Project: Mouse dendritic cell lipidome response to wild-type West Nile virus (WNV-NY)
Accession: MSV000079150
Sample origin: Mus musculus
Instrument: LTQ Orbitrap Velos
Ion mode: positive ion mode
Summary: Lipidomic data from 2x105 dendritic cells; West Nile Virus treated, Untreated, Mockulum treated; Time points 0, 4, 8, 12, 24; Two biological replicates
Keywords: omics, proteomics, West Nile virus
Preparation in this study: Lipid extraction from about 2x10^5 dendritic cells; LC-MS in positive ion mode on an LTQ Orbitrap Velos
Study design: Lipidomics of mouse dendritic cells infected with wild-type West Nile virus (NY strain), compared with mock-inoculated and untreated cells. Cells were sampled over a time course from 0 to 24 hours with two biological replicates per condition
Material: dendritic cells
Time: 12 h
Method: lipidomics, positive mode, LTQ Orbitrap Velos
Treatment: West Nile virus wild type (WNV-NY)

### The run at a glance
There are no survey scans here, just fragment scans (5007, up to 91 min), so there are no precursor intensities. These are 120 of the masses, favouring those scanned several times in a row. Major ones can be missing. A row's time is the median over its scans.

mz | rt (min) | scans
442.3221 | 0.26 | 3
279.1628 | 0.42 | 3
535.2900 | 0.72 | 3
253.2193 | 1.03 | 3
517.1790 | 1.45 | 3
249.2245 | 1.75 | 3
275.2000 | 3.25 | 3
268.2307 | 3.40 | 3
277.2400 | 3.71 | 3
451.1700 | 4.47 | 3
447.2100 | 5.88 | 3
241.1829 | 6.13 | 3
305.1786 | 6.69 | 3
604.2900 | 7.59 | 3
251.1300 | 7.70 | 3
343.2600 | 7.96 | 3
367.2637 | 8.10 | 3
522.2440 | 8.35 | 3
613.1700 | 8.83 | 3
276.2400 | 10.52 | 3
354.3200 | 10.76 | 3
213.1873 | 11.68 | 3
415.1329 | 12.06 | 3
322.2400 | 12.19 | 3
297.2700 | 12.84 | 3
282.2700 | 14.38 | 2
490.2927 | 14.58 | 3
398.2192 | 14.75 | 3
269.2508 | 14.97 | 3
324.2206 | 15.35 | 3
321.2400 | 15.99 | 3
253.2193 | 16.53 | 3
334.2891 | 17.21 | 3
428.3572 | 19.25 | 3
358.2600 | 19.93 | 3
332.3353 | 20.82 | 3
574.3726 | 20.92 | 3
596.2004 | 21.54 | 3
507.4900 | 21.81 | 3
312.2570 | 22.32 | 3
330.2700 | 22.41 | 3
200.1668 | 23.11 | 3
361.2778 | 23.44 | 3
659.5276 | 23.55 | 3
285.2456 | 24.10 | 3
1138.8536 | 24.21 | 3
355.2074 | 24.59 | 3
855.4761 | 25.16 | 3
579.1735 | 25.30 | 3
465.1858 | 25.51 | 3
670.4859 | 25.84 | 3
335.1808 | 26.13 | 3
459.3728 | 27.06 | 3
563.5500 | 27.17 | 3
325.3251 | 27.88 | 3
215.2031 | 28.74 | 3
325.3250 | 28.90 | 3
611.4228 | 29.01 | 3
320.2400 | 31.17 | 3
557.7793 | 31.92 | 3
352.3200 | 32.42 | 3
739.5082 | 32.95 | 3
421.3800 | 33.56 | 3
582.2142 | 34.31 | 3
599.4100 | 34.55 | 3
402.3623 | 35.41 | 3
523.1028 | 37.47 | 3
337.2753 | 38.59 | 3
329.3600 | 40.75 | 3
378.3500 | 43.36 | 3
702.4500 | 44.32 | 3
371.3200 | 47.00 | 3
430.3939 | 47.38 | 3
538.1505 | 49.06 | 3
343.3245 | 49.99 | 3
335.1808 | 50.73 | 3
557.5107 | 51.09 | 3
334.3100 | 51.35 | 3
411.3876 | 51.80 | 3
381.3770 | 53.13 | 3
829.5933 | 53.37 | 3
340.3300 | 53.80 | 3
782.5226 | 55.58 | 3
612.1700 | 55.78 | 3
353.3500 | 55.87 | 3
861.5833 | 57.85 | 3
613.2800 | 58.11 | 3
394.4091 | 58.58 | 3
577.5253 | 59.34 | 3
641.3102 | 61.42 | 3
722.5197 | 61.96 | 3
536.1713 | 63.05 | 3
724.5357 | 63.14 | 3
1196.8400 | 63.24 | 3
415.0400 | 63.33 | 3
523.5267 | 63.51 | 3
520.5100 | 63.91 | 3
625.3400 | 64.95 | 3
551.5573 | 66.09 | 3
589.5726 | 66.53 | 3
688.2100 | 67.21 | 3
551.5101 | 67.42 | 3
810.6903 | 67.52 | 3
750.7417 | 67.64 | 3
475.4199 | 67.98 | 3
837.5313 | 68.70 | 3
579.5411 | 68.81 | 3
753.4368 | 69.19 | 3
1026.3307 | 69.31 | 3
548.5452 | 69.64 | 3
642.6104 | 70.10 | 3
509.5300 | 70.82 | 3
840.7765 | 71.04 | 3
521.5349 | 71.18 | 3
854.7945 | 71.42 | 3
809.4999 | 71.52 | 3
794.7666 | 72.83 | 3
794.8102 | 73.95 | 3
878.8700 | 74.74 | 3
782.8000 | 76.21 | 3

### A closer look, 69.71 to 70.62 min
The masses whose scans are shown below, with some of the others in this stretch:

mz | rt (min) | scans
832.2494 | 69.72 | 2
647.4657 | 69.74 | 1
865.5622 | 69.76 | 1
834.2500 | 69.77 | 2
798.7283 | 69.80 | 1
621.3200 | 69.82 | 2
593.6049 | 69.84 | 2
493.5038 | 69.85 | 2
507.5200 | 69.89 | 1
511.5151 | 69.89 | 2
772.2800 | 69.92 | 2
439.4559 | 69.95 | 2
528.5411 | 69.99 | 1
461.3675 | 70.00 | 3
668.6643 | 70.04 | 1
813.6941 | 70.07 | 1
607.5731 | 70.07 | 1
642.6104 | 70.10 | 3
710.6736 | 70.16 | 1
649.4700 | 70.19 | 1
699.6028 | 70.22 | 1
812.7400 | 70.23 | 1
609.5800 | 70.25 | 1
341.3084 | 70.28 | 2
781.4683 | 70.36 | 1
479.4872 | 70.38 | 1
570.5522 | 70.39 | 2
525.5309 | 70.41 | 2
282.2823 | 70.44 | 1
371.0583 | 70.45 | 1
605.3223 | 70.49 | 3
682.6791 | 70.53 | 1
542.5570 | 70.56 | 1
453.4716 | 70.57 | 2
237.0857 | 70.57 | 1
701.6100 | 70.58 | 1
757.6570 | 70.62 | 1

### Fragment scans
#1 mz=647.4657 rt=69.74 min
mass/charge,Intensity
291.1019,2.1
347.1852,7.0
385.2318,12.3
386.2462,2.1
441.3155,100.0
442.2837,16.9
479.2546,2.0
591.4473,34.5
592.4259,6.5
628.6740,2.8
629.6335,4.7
Ion formula probably C42H64O3P+. A better scan would help confirm this.

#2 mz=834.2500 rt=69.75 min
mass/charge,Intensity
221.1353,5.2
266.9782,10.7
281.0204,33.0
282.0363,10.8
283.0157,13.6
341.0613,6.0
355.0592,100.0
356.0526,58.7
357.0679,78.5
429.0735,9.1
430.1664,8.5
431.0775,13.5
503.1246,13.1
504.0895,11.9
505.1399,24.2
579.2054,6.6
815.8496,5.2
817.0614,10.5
Likely siloxane background ion. A better scan would help confirm this.

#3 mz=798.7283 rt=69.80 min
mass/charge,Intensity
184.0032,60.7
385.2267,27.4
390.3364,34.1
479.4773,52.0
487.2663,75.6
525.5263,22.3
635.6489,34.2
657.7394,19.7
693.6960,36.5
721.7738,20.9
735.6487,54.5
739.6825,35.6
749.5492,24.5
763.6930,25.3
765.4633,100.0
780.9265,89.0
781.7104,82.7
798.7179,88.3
Losses from the precursor: NH3 to 781.7104, H2O + NH3 to 763.6930.

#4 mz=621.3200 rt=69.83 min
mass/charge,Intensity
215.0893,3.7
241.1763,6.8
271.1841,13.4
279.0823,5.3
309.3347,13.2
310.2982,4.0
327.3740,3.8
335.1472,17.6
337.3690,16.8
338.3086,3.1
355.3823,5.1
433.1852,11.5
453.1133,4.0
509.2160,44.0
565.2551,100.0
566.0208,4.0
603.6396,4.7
C33H51O7P2+; most likely C33H50O7P2 as [M+H]+. No structure assigned. A better scan would help confirm this.
Annotated peaks: 565.2551 C29H43O7P2+
Possible structures for C33H50O7P2 [M+H]+ (probability): CC(C)(C)c1ccc(OP2OCC3(CO2)COP(=O)(Oc2ccc(C(C)(C)C)cc2C(C)(C)C)OC3)c(C(C)(C)C)c1: 0.29; CC(C)(C)c1ccc(OP2(=O)OCC3(CO2)COP(=O)(c2ccc(C(C)(C)C)cc2C(C)(C)C)OC3)c(C(C)(C)C)c1 (in silico): 0.03; none of these: 0.68

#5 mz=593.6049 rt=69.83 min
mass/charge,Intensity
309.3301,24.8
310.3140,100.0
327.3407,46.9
Likely CCCCCCCCCCCCCCCCCC(=O)NCCNC(=O)CCCCCCCCCCCCCCCCC or a close isomer (C38H76N2O2, [M+H]+). Likely class: Fatty Acyls.
Annotated peaks: 327.3407 C20H43N2O+; 310.3140 C20H40NO+; 309.3301 C20H41N2+

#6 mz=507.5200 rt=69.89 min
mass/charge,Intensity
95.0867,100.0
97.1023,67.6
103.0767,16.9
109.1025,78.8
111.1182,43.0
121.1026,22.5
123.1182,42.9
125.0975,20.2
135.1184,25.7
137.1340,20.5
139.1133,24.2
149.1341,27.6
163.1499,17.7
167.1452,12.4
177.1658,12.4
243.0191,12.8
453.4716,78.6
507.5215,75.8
Ion formula probably C34H67O2+.
Annotated peaks: 507.5215 C34H67O2+ precursor; 453.4716 C30H61O2+; 177.1658 C13H21+; 167.1452 C11H19O+; 163.1499 C12H19+; 149.1341 C11H17+; 139.1133 C9H15O+; 137.1340 C10H17+; 135.1184 C10H15+; 125.0975 C8H13O+; 123.1182 C9H15+; 121.1026 C9H13+; 111.1182 C8H15+; 109.1025 C8H13+; 103.0767 C5H11O2+; 97.1023 C7H13+; 95.0867 C7H11+

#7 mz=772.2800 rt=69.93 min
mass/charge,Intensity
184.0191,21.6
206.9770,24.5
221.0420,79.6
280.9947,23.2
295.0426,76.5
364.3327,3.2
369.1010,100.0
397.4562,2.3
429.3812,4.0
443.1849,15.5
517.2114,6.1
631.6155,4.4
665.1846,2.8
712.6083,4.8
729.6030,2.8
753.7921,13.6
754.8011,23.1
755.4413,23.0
Likely siloxane background ion. A better scan would help confirm this.

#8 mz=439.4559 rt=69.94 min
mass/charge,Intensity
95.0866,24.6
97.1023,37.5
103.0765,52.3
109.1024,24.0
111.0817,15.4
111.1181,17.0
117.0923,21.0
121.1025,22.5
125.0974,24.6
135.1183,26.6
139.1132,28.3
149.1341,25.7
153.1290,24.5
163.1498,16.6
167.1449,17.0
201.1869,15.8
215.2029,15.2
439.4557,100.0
C29H59O2+; most likely C29H58O2 as [M+H]+. No structure assigned.
Annotated peaks: 439.4557 C29H59O2+ precursor; 215.2029 C13H27O2+; 201.1869 C12H25O2+; 167.1449 C11H19O+; 163.1498 C12H19+; 153.1290 C10H17O+; 149.1341 C11H17+; 139.1132 C9H15O+; 135.1183 C10H15+; 125.0974 C8H13O+; 121.1025 C9H13+; 117.0923 C6H13O2+; 111.1181 C8H15+; 111.0817 C7H11O+; 109.1024 C8H13+; 103.0765 C5H11O2+; 97.1023 C7H13+; 95.0866 C7H11+
Possible structures for C29H58O2 [M+H]+ (probability): Methyl octacosanoate, CCCCCCCCCCCCCCCCCCCCCCCCCCCC(=O)OC: 0.24; ethyl heptacosanoate, CCCCCCCCCCCCCCCCCCCCCCCCCCC(=O)OCC: 0.04; pentyl tetracosanoate, CCCCCCCCCCCCCCCCCCCCCCCC(=O)OCCCCC: 0.04; none of these: 0.68

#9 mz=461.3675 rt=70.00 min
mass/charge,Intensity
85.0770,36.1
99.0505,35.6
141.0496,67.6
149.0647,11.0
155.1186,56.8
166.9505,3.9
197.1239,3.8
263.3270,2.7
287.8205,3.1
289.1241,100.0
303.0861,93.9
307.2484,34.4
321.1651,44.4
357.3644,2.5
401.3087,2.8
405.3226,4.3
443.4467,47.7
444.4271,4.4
The ion is C29H49O4+. A better scan would help confirm this. Much of the strong signal is not assigned to this ion.

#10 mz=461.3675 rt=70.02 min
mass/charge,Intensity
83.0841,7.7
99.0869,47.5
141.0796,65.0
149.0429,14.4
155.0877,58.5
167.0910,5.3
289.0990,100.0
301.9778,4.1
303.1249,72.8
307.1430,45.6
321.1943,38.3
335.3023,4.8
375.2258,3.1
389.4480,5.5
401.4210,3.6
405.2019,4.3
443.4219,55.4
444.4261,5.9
The ion is C29H49O4+. A better scan would help confirm this. Much of the strong signal is not assigned to this ion.

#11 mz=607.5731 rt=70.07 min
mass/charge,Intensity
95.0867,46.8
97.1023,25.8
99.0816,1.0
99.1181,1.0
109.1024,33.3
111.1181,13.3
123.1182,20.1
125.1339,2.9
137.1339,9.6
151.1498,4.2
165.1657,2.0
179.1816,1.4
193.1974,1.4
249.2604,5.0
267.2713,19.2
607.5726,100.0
The ion is C39H75O4+.
Annotated peaks: 607.5726 C39H75O4+ precursor; 267.2713 C18H35O+; 249.2604 C18H33+; 165.1657 C12H21+; 151.1498 C11H19+; 137.1339 C10H17+; 125.1339 C9H17+; 123.1182 C9H15+; 111.1181 C8H15+; 109.1024 C8H13+; 97.1023 C7H13+; 95.0867 C7H11+

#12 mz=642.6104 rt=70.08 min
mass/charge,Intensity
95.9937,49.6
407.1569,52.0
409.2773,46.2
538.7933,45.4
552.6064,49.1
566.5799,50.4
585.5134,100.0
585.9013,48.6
Ion formula probably C39H80NO5+. A better scan would help confirm this.

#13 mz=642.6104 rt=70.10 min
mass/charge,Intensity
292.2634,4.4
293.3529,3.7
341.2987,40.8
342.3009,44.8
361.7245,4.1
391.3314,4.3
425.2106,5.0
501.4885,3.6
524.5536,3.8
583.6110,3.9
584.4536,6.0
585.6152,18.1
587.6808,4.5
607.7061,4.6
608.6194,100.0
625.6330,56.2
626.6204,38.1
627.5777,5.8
Ion formula probably C39H80NO5+. A better scan would help confirm this. Much of the strong signal is not assigned to this ion.

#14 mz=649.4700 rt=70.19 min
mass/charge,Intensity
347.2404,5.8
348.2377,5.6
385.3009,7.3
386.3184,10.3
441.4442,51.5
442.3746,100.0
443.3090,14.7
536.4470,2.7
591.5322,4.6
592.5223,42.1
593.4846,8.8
Ion formula probably C42H64O3P+. What was isolated is the M+2 isotope of that ion.

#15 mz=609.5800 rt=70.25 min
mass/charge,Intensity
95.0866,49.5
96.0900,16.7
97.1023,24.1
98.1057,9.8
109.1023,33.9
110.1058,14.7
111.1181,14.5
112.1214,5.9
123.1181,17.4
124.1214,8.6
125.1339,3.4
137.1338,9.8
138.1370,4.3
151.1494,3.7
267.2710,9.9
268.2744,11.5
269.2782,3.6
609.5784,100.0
Small ions: 125.1339 C9H17+, 111.1181 C8H15+, 97.1023 C7H13+.

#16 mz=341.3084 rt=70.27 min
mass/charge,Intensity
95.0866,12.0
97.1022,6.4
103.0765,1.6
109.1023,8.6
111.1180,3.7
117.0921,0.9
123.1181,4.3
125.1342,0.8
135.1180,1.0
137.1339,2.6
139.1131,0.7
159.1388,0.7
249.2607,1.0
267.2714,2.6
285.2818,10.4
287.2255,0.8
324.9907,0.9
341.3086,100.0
C21H41O3+; most likely C21H40O3 as [M+H]+. No structure assigned.
Annotated peaks: 341.3086 C21H41O3+ precursor; 285.2818 C18H37O2+; 267.2714 C18H35O+; 249.2607 C18H33+; 159.1388 C9H19O2+; 139.1131 C9H15O+; 137.1339 C10H17+; 135.1180 C10H15+; 125.1342 C9H17+; 123.1181 C9H15+; 117.0921 C6H13O2+; 111.1180 C8H15+; 109.1023 C8H13+; 103.0765 C5H11O2+; 97.1022 C7H13+; 95.0866 C7H11+

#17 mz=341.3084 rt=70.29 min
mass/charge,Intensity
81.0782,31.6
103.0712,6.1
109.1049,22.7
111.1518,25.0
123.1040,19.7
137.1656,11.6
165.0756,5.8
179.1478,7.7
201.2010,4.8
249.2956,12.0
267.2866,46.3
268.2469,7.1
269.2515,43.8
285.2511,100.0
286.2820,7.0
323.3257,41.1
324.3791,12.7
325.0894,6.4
Ion formula probably C21H41O3+. A better scan would help confirm this. Much of the strong signal is not assigned to this ion.

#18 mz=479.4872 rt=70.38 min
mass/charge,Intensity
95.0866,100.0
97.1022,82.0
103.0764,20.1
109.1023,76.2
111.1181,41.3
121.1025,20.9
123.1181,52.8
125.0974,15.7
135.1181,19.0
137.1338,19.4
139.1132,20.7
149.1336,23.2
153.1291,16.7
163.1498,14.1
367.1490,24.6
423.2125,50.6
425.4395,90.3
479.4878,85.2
Ion formula probably C32H63O2+.
Annotated peaks: 479.4878 C32H63O2+ precursor; 425.4395 C28H57O2+; 163.1498 C12H19+; 153.1291 C10H17O+; 149.1336 C11H17+; 139.1132 C9H15O+; 137.1338 C10H17+; 135.1181 C10H15+; 125.0974 C8H13O+; 123.1181 C9H15+; 121.1025 C9H13+; 111.1181 C8H15+; 109.1023 C8H13+; 103.0764 C5H11O2+; 97.1022 C7H13+; 95.0866 C7H11+

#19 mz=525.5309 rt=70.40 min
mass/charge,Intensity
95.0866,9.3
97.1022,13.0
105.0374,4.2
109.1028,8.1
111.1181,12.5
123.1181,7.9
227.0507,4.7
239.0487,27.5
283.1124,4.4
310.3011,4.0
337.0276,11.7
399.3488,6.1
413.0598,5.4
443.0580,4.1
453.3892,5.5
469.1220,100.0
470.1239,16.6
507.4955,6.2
Small ions: 111.1181 C8H15+, 97.1022 C7H13+.

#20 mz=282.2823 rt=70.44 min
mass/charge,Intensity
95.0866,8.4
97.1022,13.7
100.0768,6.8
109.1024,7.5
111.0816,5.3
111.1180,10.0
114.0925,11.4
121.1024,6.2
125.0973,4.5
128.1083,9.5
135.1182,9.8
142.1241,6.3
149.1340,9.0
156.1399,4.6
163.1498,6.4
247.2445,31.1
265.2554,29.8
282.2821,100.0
A weak lead: FA 18:1 amide, C18H35NO, [M+H]+.
Annotated peaks: 282.2821 C18H36NO+ precursor; 265.2554 C18H33O+; 247.2445 C18H31+; 156.1399 C9H18NO+; 149.1340 C11H17+; 142.1241 C8H16NO+; 135.1182 C10H15+; 128.1083 C7H14NO+; 125.0973 C8H13O+; 121.1024 C9H13+; 114.0925 C6H12NO+; 111.1180 C8H15+; 111.0816 C7H11O+; 109.1024 C8H13+; 100.0768 C5H10NO+; 97.1022 C7H13+; 95.0866 C7H11+

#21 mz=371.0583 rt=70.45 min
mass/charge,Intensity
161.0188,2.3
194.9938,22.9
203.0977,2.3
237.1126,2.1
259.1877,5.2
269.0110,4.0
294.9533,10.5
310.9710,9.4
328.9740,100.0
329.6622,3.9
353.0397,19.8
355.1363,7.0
Likely metal adduct ion. A better scan would help confirm this.

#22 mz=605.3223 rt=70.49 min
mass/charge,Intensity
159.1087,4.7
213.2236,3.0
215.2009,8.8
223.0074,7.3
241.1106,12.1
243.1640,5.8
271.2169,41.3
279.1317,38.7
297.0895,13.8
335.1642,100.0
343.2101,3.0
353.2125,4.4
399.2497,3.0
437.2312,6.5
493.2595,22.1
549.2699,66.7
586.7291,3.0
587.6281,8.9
The ion is C33H51O6P2+. A better scan would help confirm this.

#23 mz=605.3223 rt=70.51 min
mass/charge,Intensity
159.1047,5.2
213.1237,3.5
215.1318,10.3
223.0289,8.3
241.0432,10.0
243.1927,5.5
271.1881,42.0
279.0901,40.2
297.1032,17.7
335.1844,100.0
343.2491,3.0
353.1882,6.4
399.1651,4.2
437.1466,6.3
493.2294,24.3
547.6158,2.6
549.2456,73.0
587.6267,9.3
Likely Bis (2,4-di-tert-butylphenyl) pentaerythritol diphosphite, CC(C)(C)c1ccc(OP2OCC3(CO2)COP(Oc2ccc(C(C)(C)C)cc2C(C)(C)C)OC3)c(C(C)(C)C)c1 (C33H50O6P2, [M+H]+). A better scan would help confirm this.
Annotated peaks: 493.2294 C26H39O5P2+; 335.1844 C19H28O3P+; 297.1032 C11H23O5P2+; 223.0289 C7H13O4P2+; 159.1047 C8H15O3+
Possible structures for C33H50O6P2 [M+H]+ (probability): Bis (2,4-di-tert-butylphenyl) pentaerythritol diphosphite, CC(C)(C)c1ccc(OP2OCC3(CO2)COP(Oc2ccc(C(C)(C)C)cc2C(C)(C)C)OC3)c(C(C)(C)C)c1: 0.73; none of these: 0.27

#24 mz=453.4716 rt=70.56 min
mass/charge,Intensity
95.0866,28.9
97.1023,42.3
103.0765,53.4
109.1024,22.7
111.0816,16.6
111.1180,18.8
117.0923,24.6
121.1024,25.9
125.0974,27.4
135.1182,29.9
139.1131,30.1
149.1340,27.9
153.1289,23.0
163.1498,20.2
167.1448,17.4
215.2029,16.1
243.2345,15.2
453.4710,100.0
[M+H]+ of C30H60O2; a weak lead is methyl nonacosanoate, CCCCCCCCCCCCCCCCCCCCCCCCCCCCC(=O)OC or something close to it. Likely class: Fatty Acyls.
Annotated peaks: 453.4710 C30H61O2+ precursor; 243.2345 C15H31O2+; 215.2029 C13H27O2+; 167.1448 C11H19O+; 163.1498 C12H19+; 153.1289 C10H17O+; 149.1340 C11H17+; 139.1131 C9H15O+; 135.1182 C10H15+; 125.0974 C8H13O+; 121.1024 C9H13+; 117.0923 C6H13O2+; 111.1180 C8H15+; 111.0816 C7H11O+; 109.1024 C8H13+; 103.0765 C5H11O2+; 97.1023 C7H13+; 95.0866 C7H11+
Possible structures for C30H60O2 [M+H]+ (probability): methyl nonacosanoate, CCCCCCCCCCCCCCCCCCCCCCCCCCCCC(=O)OC: 0.37; ethyl octacosanoate, CCCCCCCCCCCCCCCCCCCCCCCCCCCC(=O)OCC: 0.06; Octyl docosanoate, CCCCCCCCCCCCCCCCCCCCCC(=O)OCCCCCCCC: 0.04; none of these: 0.53

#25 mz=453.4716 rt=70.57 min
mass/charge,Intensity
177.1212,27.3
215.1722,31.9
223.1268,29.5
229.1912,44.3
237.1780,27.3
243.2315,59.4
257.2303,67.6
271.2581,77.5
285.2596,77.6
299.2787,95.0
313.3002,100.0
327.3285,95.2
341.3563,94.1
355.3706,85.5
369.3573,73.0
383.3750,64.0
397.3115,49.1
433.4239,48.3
Ion formula probably C30H61O2+. A better scan would help confirm this. Much of the strong signal is not assigned to this ion.

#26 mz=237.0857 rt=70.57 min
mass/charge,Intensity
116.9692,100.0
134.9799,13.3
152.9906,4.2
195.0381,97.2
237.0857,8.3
Reads as calcium adduct ion (CaC8H21O3S+).

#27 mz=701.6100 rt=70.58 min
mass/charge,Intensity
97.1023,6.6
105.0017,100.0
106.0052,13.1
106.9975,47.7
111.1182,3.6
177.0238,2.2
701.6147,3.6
Ion formula probably C43H82NaO5+. This ion alone may not settle the call. Much of the strong signal is not assigned to this ion.

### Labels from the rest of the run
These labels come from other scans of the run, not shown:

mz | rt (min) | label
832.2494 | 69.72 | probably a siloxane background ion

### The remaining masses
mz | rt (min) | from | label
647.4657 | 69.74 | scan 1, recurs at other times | tentatively C42H64O3P+ (perhaps background, or a peak's tail)
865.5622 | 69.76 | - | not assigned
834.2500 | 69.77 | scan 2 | probably a siloxane background ion
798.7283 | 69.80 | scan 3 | not assigned
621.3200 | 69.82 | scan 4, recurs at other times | probably C33H50O7P2 [M+H]+ (perhaps background, or a peak's tail)
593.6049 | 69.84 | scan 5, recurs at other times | likely CCCCCCCCCCCCCCCCCC(=O)NCCNC(=O)CCCCCCCCCCCCCCCCC or an isomer, C38H76N2O2 [M+H]+, usually a lab contaminant (perhaps background, or a peak's tail)
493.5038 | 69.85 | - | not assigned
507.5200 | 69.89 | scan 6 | tentatively C34H67O2+
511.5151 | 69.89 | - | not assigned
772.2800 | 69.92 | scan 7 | probably a siloxane background ion
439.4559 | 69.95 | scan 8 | probably C29H58O2 [M+H]+
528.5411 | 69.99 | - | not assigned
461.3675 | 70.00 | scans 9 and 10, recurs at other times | probably C29H49O4+ (the spectrum may be mixed) (perhaps background, or a peak's tail)
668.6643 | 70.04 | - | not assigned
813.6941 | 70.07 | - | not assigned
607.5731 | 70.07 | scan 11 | C39H75O4+
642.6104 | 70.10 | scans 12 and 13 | tentatively C39H80NO5+
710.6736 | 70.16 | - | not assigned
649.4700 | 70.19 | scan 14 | perhaps an isotope peak of C42H64O3P+
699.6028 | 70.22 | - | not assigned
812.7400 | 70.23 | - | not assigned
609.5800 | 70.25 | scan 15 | not assigned
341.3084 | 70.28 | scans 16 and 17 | probably C21H40O3 [M+H]+
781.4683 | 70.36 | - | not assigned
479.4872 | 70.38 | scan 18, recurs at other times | tentatively C32H63O2+ (perhaps background, or a peak's tail)
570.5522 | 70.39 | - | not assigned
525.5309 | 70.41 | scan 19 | not assigned
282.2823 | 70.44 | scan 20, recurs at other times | tentatively FA 18:1 amide, C18H35NO [M+H]+, usually a lab contaminant (perhaps background, or a peak's tail)
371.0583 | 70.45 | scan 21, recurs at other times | probably a metal adduct ion (perhaps background, or a peak's tail)
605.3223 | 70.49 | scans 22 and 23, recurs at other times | likely Bis (2,4-di-tert-butylphenyl) pentaerythritol diphosphite, C33H50O6P2 [M+H]+, usually a lab contaminant (perhaps background, or a peak's tail)
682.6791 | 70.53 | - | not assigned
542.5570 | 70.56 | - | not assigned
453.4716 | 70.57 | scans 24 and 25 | tentatively methyl nonacosanoate or an isomer, C30H60O2 [M+H]+
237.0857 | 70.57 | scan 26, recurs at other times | probably a calcium adduct ion (perhaps background, or a peak's tail)
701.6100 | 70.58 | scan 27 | tentatively C43H82NaO5+ (the spectrum may be mixed)
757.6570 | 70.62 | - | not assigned